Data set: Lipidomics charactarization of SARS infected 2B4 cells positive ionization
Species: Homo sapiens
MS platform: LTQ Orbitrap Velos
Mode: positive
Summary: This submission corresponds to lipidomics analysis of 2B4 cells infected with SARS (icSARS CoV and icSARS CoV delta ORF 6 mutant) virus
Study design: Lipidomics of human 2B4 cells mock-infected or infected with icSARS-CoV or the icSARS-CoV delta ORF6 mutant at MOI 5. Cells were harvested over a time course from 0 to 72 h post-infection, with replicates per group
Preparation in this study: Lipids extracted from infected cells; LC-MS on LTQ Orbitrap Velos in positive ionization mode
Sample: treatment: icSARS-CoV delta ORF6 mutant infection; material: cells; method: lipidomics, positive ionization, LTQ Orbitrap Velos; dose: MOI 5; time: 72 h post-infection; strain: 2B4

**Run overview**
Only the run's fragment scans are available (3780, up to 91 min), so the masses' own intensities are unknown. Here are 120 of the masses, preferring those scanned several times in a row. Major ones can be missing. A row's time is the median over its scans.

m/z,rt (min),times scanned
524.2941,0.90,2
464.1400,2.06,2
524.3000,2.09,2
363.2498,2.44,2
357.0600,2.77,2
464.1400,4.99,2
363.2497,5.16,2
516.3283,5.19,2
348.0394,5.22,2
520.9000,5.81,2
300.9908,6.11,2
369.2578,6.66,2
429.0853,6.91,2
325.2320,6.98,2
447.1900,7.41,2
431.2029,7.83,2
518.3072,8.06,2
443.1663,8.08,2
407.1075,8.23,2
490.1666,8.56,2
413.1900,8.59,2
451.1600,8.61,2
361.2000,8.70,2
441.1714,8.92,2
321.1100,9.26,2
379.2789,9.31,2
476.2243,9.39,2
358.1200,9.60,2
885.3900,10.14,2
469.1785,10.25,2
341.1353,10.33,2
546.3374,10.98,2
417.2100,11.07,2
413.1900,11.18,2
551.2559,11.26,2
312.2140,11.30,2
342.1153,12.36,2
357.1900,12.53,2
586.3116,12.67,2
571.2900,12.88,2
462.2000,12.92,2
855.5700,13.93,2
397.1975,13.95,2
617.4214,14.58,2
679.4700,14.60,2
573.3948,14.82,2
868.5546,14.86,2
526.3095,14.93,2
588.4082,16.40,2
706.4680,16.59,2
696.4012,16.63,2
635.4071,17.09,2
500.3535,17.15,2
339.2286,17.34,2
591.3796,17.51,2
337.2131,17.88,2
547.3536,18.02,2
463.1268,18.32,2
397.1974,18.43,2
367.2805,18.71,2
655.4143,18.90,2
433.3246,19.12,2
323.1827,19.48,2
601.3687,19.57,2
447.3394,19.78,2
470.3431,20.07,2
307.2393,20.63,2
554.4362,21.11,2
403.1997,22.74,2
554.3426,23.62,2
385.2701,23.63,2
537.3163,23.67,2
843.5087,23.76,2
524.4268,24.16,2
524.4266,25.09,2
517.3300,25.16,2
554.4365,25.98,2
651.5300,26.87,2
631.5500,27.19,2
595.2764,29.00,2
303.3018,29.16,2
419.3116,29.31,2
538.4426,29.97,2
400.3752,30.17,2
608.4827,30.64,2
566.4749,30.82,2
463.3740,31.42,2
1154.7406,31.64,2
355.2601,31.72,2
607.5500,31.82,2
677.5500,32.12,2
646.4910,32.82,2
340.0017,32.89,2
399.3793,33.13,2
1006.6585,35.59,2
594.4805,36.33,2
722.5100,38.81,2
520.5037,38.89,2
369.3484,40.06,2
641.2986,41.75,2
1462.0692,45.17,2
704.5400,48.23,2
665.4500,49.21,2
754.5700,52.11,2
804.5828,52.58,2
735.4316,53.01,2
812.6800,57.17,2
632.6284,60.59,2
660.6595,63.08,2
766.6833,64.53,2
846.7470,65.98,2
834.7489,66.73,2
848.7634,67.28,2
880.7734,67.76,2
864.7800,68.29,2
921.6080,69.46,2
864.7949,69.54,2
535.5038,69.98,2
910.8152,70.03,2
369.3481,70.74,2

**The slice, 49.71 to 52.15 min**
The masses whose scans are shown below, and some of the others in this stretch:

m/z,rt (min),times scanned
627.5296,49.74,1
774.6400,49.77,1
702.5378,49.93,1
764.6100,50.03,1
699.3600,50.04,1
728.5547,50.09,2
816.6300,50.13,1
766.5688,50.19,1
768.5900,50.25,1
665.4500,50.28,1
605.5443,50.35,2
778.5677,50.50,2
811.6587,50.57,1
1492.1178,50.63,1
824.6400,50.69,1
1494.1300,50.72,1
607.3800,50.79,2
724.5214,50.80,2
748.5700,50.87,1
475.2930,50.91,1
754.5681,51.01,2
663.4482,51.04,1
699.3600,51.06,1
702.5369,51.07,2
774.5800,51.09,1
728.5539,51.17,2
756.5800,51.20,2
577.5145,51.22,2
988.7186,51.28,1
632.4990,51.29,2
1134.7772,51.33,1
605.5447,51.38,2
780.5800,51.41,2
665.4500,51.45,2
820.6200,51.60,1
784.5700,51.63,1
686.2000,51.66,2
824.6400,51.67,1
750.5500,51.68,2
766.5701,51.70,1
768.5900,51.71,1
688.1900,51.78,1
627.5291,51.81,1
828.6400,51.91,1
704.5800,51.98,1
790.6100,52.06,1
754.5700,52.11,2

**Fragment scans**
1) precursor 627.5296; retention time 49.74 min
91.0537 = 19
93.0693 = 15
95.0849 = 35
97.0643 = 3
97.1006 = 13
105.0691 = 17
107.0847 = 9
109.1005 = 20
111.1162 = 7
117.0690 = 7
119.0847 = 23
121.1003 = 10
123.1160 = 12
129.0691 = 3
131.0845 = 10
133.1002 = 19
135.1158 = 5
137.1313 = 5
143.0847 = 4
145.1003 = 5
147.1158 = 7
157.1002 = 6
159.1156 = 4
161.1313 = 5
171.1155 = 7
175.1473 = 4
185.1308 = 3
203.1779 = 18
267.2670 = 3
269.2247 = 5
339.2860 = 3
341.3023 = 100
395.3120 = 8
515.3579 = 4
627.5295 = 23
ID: C41H71O4+; most likely C41H72O5 as [M+H-H2O]+. No structure assigned. (p = 0.95). Likely class: Glycerolipids.
Assigned peaks: 91.0537 C7H7+ | 93.0693 C7H9+ | 95.0849 C7H11+ | 97.1006 C7H13+ | 105.0691 C8H9+ | 107.0847 C8H11+ | 109.1005 C8H13+ | 111.1162 C8H15+ | 117.0690 C9H9+ | 119.0847 C9H11+ | 121.1003 C9H13+ | 123.1160 C9H15+ | 131.0845 C10H11+ | 133.1002 C10H13+ | 135.1158 C10H15+ | 137.1313 C10H17+ | 143.0847 C11H11+ | 145.1003 C11H13+ | 147.1158 C11H15+ | 157.1002 C12H13+ | 161.1313 C12H17+ | 171.1155 C13H15+ | 175.1473 C13H19+ | 203.1779 C15H23+ | 269.2247 C20H29+ | 341.3023 C21H41O3+ | 395.3120 C24H43O4+ | 627.5295 C41H71O4+ (precursor)

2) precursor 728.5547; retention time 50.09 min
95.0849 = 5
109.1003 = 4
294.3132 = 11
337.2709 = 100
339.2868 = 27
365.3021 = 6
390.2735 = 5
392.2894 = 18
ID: Composition C41H79NO7P+; not identified further. (p = 1.00). Likely class: Glycerophospholipids.
Assigned peaks: 95.0849 C7H11+ | 109.1003 C8H13+ | 294.3132 C20H40N+ | 337.2709 C21H37O3+ | 339.2868 C21H39O3+ | 365.3021 C23H41O3+ | 390.2735 C20H41NO4P+ | 392.2894 C20H43NO4P+

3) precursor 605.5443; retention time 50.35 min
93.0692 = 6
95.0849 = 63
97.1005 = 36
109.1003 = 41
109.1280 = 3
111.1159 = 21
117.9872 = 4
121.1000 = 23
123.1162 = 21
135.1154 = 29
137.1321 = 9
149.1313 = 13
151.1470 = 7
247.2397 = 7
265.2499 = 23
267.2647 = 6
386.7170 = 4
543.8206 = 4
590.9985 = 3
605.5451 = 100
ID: C39H73O4+; most likely C39H74O5 as [M+H-H2O]+. No structure assigned. (p = 0.93). Likely class: Glycerolipids.
Assigned peaks: 93.0692 C7H9+ | 95.0849 C7H11+ | 97.1005 C7H13+ | 109.1003 C8H13+ | 111.1159 C8H15+ | 121.1000 C9H13+ | 123.1162 C9H15+ | 135.1154 C10H15+ | 137.1321 C10H17+ | 149.1313 C11H17+ | 151.1470 C11H19+ | 247.2397 C18H31+ | 265.2499 C18H33O+ | 605.5451 C39H73O4+ (precursor)

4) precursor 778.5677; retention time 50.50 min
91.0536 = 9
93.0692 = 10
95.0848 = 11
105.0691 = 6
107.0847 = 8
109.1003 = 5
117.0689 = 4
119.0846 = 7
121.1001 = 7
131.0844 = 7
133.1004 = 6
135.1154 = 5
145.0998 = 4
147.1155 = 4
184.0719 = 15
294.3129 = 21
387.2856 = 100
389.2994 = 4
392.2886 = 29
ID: Composition C45H81NO7P+; not identified further. (p = 1.00). Likely class: Glycerophospholipids.
Assigned peaks: 91.0536 C7H7+ | 93.0692 C7H9+ | 95.0848 C7H11+ | 105.0691 C8H9+ | 107.0847 C8H11+ | 109.1003 C8H13+ | 119.0846 C9H11+ | 121.1001 C9H13+ | 131.0844 C10H11+ | 133.1004 C10H13+ | 135.1154 C10H15+ | 184.0719 C5H15NO4P+ | 294.3129 C20H40N+ | 387.2856 C25H39O3+ | 392.2886 C20H43NO4P+

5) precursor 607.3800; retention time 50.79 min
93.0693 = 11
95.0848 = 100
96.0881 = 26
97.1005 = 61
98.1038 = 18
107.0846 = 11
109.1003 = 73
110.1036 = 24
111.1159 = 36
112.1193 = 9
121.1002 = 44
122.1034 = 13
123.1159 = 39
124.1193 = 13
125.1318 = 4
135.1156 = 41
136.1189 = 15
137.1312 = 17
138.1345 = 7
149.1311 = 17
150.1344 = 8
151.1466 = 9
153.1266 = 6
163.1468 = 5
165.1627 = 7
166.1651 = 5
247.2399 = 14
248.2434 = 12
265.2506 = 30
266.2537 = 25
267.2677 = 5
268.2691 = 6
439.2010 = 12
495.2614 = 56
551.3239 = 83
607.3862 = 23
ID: Low-mass fragments fit 165.1627 C12H21+, 163.1468 C12H19+, 153.1266 C10H17O+, 151.1466 C11H19+, 149.1311 C11H17+, 137.1312 C10H17+, 135.1156 C10H15+, 123.1159 C9H15+, 121.1002 C9H13+, 111.1159 C8H15+, 109.1003 C8H13+, 107.0846 C8H11+, 97.1005 C7H13+, 95.0848 C7H11+, 93.0693 C7H9+.

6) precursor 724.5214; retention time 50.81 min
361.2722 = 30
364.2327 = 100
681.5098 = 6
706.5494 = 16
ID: Best ion formula, uncertain: C41H75NO7P+. This scan alone may not settle the call.

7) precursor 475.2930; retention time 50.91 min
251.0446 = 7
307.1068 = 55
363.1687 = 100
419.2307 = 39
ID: C28H44O4P+; most likely C28H43O4P as [M+H]+. No structure assigned. (p = 0.99). Likely class: Organic phosphoric acids and derivatives.
Ranked candidates for C28H43O4P [M+H]+: bis(2,4-ditert-butylphenyl) hydrogen phosphate, CC(C)(C)c1ccc(OP(=O)(O)Oc2ccc(C(C)(C)C)cc2C(C)(C)C)c(C(C)(C)C)c1 0.36 | other 0.64
Assigned peaks: 251.0446 C12H12O4P+ | 307.1068 C16H20O4P+ | 363.1687 C20H28O4P+ | 419.2307 C24H36O4P+ (C4H8 lost)

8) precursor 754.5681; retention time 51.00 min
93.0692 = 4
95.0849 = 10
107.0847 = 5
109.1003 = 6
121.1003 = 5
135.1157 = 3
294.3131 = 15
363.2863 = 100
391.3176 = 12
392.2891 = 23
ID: Composition C43H81NO7P+; not identified further. (p = 1.00). Likely class: Glycerophospholipids.
Assigned peaks: 93.0692 C7H9+ | 95.0849 C7H11+ | 107.0847 C8H11+ | 109.1003 C8H13+ | 121.1003 C9H13+ | 294.3131 C20H40N+ | 363.2863 C23H39O3+ | 391.3176 C25H43O3+ | 392.2891 C20H43NO4P+

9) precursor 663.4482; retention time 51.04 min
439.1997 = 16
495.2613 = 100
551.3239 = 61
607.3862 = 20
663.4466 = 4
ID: Neutral formula C42H63O4P ([M+H]+); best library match Tris(2,4-di-tert-butylphenyl)phosphate, SMILES CC(C)(C)c1ccc(OP(=O)(Oc2ccc(C(C)(C)C)cc2C(C)(C)C)Oc2ccc(C(C)(C)C)cc2C(C)(C)C)c(C(C)(C)C)c1. Compound class: Organic acids and derivatives > Organic phosphoric acids and derivatives.
Assigned peaks: 439.1997 C26H32O4P+ | 495.2613 C30H40O4P+ | 551.3239 C34H48O4P+ | 607.3862 C38H56O4P+ (C4H8 lost) | 663.4466 C42H64O4P+ (precursor)

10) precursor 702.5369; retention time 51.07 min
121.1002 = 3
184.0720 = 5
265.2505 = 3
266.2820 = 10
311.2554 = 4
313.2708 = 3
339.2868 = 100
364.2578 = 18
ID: C39H77NO7P+; most likely C39H76NO7P as [M+H]+. No structure assigned. (p = 0.99).
Assigned peaks: 184.0720 C5H15NO4P+ | 266.2820 C18H36N+ | 311.2554 C19H35O3+ | 339.2868 C21H39O3+ | 364.2578 C18H39NO4P+

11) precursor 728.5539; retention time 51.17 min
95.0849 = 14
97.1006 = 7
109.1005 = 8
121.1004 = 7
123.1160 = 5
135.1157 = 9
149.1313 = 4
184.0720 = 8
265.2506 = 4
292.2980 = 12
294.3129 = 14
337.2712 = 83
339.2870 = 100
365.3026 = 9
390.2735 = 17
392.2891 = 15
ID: C41H79NO7P+; most likely C41H78NO7P as [M+H]+. No structure assigned. (p = 0.99). Likely class: Glycerophospholipids.
Assigned peaks: 95.0849 C7H11+ | 97.1006 C7H13+ | 109.1005 C8H13+ | 121.1004 C9H13+ | 123.1160 C9H15+ | 135.1157 C10H15+ | 149.1313 C11H17+ | 184.0720 C5H15NO4P+ | 265.2506 C18H33O+ | 292.2980 C20H38N+ | 294.3129 C20H40N+ | 337.2712 C21H37O3+ | 339.2870 C21H39O3+ | 365.3026 C23H41O3+ | 390.2735 C20H41NO4P+ | 392.2891 C20H43NO4P+

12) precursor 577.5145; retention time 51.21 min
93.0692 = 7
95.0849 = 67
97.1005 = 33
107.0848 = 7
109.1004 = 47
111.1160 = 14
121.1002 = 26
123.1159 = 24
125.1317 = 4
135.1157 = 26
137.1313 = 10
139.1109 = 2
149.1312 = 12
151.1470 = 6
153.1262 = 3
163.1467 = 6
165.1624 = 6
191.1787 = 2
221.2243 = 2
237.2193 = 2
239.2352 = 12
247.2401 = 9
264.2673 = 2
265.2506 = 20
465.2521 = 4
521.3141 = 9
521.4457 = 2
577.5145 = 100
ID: Composition C37H69O4+; not identified further. (p = 1.00). Likely class: Glycerolipids.
Assigned peaks: 93.0692 C7H9+ | 95.0849 C7H11+ | 97.1005 C7H13+ | 107.0848 C8H11+ | 109.1004 C8H13+ | 111.1160 C8H15+ | 121.1002 C9H13+ | 123.1159 C9H15+ | 125.1317 C9H17+ | 135.1157 C10H15+ | 137.1313 C10H17+ | 149.1312 C11H17+ | 151.1470 C11H19+ | 153.1262 C10H17O+ | 163.1467 C12H19+ | 165.1624 C12H21+ | 239.2352 C16H31O+ | 247.2401 C18H31+ | 265.2506 C18H33O+ | 577.5145 C37H69O4+ (precursor)

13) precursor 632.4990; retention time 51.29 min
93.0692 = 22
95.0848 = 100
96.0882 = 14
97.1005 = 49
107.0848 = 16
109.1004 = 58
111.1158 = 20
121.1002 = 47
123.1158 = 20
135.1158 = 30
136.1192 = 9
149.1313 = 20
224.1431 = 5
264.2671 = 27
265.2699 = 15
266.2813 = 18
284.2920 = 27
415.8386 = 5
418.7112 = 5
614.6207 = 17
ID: Tentative formulas, best first: C42H66NO3+ 0.69. If C42H66NO3+: assigned ions: 284.2920 C18H38NO+, 266.2813 C18H36N+, 264.2671 C18H34N+, 149.1313 C11H17+, 135.1158 C10H15+, 123.1158 C9H15+, 121.1002 C9H13+, 111.1158 C8H15+, 109.1004 C8H13+, 107.0848 C8H11+, 97.1005 C7H13+, 95.0848 C7H11+, 93.0692 C7H9+.

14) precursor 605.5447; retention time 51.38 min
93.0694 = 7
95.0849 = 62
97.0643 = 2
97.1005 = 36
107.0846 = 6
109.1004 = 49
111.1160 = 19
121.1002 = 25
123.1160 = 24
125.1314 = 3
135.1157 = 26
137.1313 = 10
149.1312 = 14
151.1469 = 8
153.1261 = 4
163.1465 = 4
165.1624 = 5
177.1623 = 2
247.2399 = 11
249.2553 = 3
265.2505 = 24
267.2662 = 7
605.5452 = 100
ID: C39H73O4+; most likely C39H74O5 as [M+H-H2O]+. No structure assigned. (p = 0.95). Likely class: Glycerolipids.
Assigned peaks: 93.0694 C7H9+ | 95.0849 C7H11+ | 97.1005 C7H13+ | 107.0846 C8H11+ | 109.1004 C8H13+ | 111.1160 C8H15+ | 121.1002 C9H13+ | 123.1160 C9H15+ | 125.1314 C9H17+ | 135.1157 C10H15+ | 137.1313 C10H17+ | 149.1312 C11H17+ | 151.1469 C11H19+ | 153.1261 C10H17O+ | 163.1465 C12H19+ | 165.1624 C12H21+ | 247.2399 C18H31+ | 249.2553 C18H33+ | 265.2505 C18H33O+ | 267.2662 C18H35O+ | 605.5452 C39H73O4+ (precursor)

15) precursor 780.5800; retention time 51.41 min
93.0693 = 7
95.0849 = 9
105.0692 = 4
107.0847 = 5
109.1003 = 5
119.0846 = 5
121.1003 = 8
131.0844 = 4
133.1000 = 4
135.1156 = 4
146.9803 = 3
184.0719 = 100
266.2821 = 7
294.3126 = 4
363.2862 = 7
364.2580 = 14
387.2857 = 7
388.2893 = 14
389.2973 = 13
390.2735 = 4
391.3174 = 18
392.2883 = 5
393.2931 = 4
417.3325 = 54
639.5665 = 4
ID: Best ion formula, uncertain: C45H83NO7P+. This scan alone may not settle the call. (p = 0.51).
Assigned peaks: 93.0693 C7H9+ | 95.0849 C7H11+ | 107.0847 C8H11+ | 109.1003 C8H13+ | 119.0846 C9H11+ | 121.1003 C9H13+ | 133.1000 C10H13+ | 184.0719 C5H15NO4P+ | 266.2821 C18H36N+ | 294.3126 C20H40N+ | 363.2862 C23H39O3+ | 364.2580 C18H39NO4P+ | 387.2857 C25H39O3+ | 391.3174 C25H43O3+ | 392.2883 C20H43NO4P+ | 417.3325 C27H45O3+ | 639.5665 C43H75O3+

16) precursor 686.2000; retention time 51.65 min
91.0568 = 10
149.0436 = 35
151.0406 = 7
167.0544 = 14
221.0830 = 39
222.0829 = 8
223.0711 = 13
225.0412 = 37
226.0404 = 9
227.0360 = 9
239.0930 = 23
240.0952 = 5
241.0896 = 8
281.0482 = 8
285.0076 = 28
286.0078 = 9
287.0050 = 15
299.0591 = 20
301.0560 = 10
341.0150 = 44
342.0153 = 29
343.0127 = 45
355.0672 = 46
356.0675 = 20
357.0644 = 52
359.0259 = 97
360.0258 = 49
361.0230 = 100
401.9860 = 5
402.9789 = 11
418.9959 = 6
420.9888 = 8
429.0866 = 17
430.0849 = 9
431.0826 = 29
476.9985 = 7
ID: Likely siloxane background ion. (p = 0.95)

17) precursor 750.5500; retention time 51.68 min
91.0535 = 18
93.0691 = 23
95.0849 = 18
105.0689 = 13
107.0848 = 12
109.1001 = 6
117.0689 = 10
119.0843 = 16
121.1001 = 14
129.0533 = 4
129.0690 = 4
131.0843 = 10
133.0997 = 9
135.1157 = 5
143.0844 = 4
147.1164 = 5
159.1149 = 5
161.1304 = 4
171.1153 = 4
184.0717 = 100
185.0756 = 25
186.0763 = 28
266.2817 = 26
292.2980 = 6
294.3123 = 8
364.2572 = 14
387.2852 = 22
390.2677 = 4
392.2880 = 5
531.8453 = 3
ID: Low-mass fragments fit 133.0997 C10H13+, 131.0843 C10H11+, 121.1001 C9H13+, 119.0843 C9H11+, 117.0689 C9H9+, 109.1001 C8H13+, 107.0848 C8H11+, 105.0689 C8H9+, 95.0849 C7H11+, 93.0691 C7H9+, 91.0535 C7H7+. Commonly read as 91.0535 (benzyl or tropylium), though other structures fit.

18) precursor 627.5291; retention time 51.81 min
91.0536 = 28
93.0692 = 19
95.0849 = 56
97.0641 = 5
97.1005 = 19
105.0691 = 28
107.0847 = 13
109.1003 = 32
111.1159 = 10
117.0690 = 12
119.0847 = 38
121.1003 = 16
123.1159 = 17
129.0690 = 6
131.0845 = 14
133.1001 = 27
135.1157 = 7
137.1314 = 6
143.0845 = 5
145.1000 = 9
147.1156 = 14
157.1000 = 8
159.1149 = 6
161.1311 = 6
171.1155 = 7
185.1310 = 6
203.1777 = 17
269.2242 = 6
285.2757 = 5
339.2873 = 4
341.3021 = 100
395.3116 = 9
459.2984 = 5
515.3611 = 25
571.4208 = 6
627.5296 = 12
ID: C41H71O4+; most likely C41H72O5 as [M+H-H2O]+. No structure assigned. (p = 0.95). Likely class: Glycerolipids.
Assigned peaks: 91.0536 C7H7+ | 93.0692 C7H9+ | 95.0849 C7H11+ | 97.0641 C6H9O+ | 97.1005 C7H13+ | 105.0691 C8H9+ | 107.0847 C8H11+ | 109.1003 C8H13+ | 111.1159 C8H15+ | 117.0690 C9H9+ | 119.0847 C9H11+ | 121.1003 C9H13+ | 123.1159 C9H15+ | 129.0690 C10H9+ | 131.0845 C10H11+ | 133.1001 C10H13+ | 135.1157 C10H15+ | 137.1314 C10H17+ | 143.0845 C11H11+ | 145.1000 C11H13+ | 147.1156 C11H15+ | 157.1000 C12H13+ | 159.1149 C12H15+ | 161.1311 C12H17+ | 171.1155 C13H15+ | 185.1310 C14H17+ | 203.1777 C15H23+ | 269.2242 C20H29+ | 285.2757 C18H37O2+ | 339.2873 C21H39O3+ | 341.3021 C21H41O3+ | 395.3116 C24H43O4+ | 627.5296 C41H71O4+ (precursor)

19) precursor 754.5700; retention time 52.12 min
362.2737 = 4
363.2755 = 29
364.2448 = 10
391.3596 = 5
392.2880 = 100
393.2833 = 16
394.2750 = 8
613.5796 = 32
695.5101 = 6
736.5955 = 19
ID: Best ion formula, uncertain: C43H81NO7P+. (p = 0.61).
Assigned peaks: 364.2448 C21H34NO4+ | 392.2880 C20H43NO4P+ | 393.2833 C23H39NO4+•

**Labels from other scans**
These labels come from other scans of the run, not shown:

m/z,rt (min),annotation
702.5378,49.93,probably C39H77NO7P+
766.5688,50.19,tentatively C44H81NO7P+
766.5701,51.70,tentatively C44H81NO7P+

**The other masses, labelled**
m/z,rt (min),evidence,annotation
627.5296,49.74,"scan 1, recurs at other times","probably C41H72O5 [M+H-H2O]+ (perhaps background, or a peak's tail)"
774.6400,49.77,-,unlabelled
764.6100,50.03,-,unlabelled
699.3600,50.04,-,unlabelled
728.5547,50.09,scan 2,C41H79NO7P+
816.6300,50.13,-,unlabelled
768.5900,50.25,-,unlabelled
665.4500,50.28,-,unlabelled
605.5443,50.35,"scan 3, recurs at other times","probably C39H74O5 [M+H-H2O]+ (perhaps background, or a peak's tail)"
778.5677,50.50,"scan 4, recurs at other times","C45H81NO7P+ (perhaps background, or a peak's tail)"
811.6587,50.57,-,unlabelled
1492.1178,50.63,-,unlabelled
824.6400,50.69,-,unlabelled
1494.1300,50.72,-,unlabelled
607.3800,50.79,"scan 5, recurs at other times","unlabelled (perhaps background, or a peak's tail)"
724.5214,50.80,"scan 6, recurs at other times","tentatively C41H75NO7P+ (perhaps background, or a peak's tail)"
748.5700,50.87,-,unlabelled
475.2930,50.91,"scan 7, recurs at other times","probably C28H43O4P [M+H]+ (perhaps background, or a peak's tail)"
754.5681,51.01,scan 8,C43H81NO7P+
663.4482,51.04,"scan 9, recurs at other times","putatively Tris(2,4-di-tert-butylphenyl)phosphate, C42H63O4P [M+H]+, usually a lab contaminant (perhaps background, or a peak's tail)"
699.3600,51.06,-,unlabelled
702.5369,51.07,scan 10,probably C39H76NO7P [M+H]+
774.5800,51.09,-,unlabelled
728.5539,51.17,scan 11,probably C41H78NO7P [M+H]+
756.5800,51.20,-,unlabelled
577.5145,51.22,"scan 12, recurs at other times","C37H69O4+ (perhaps background, or a peak's tail)"
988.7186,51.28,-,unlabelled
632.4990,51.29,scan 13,unlabelled
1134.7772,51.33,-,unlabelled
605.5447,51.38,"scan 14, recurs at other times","probably C39H74O5 [M+H-H2O]+ (perhaps background, or a peak's tail)"
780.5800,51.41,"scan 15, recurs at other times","tentatively C45H83NO7P+ (perhaps background, or a peak's tail)"
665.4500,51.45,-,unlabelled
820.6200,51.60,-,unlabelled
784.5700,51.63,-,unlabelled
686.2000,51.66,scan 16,probably a siloxane background ion
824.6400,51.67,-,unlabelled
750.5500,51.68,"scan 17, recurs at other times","unlabelled (perhaps background, or a peak's tail)"
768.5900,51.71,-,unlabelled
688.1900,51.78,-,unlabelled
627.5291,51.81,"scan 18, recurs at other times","probably C41H72O5 [M+H-H2O]+ (perhaps background, or a peak's tail)"
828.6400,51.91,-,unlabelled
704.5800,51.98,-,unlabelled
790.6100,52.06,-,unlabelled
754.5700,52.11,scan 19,tentatively C43H81NO7P+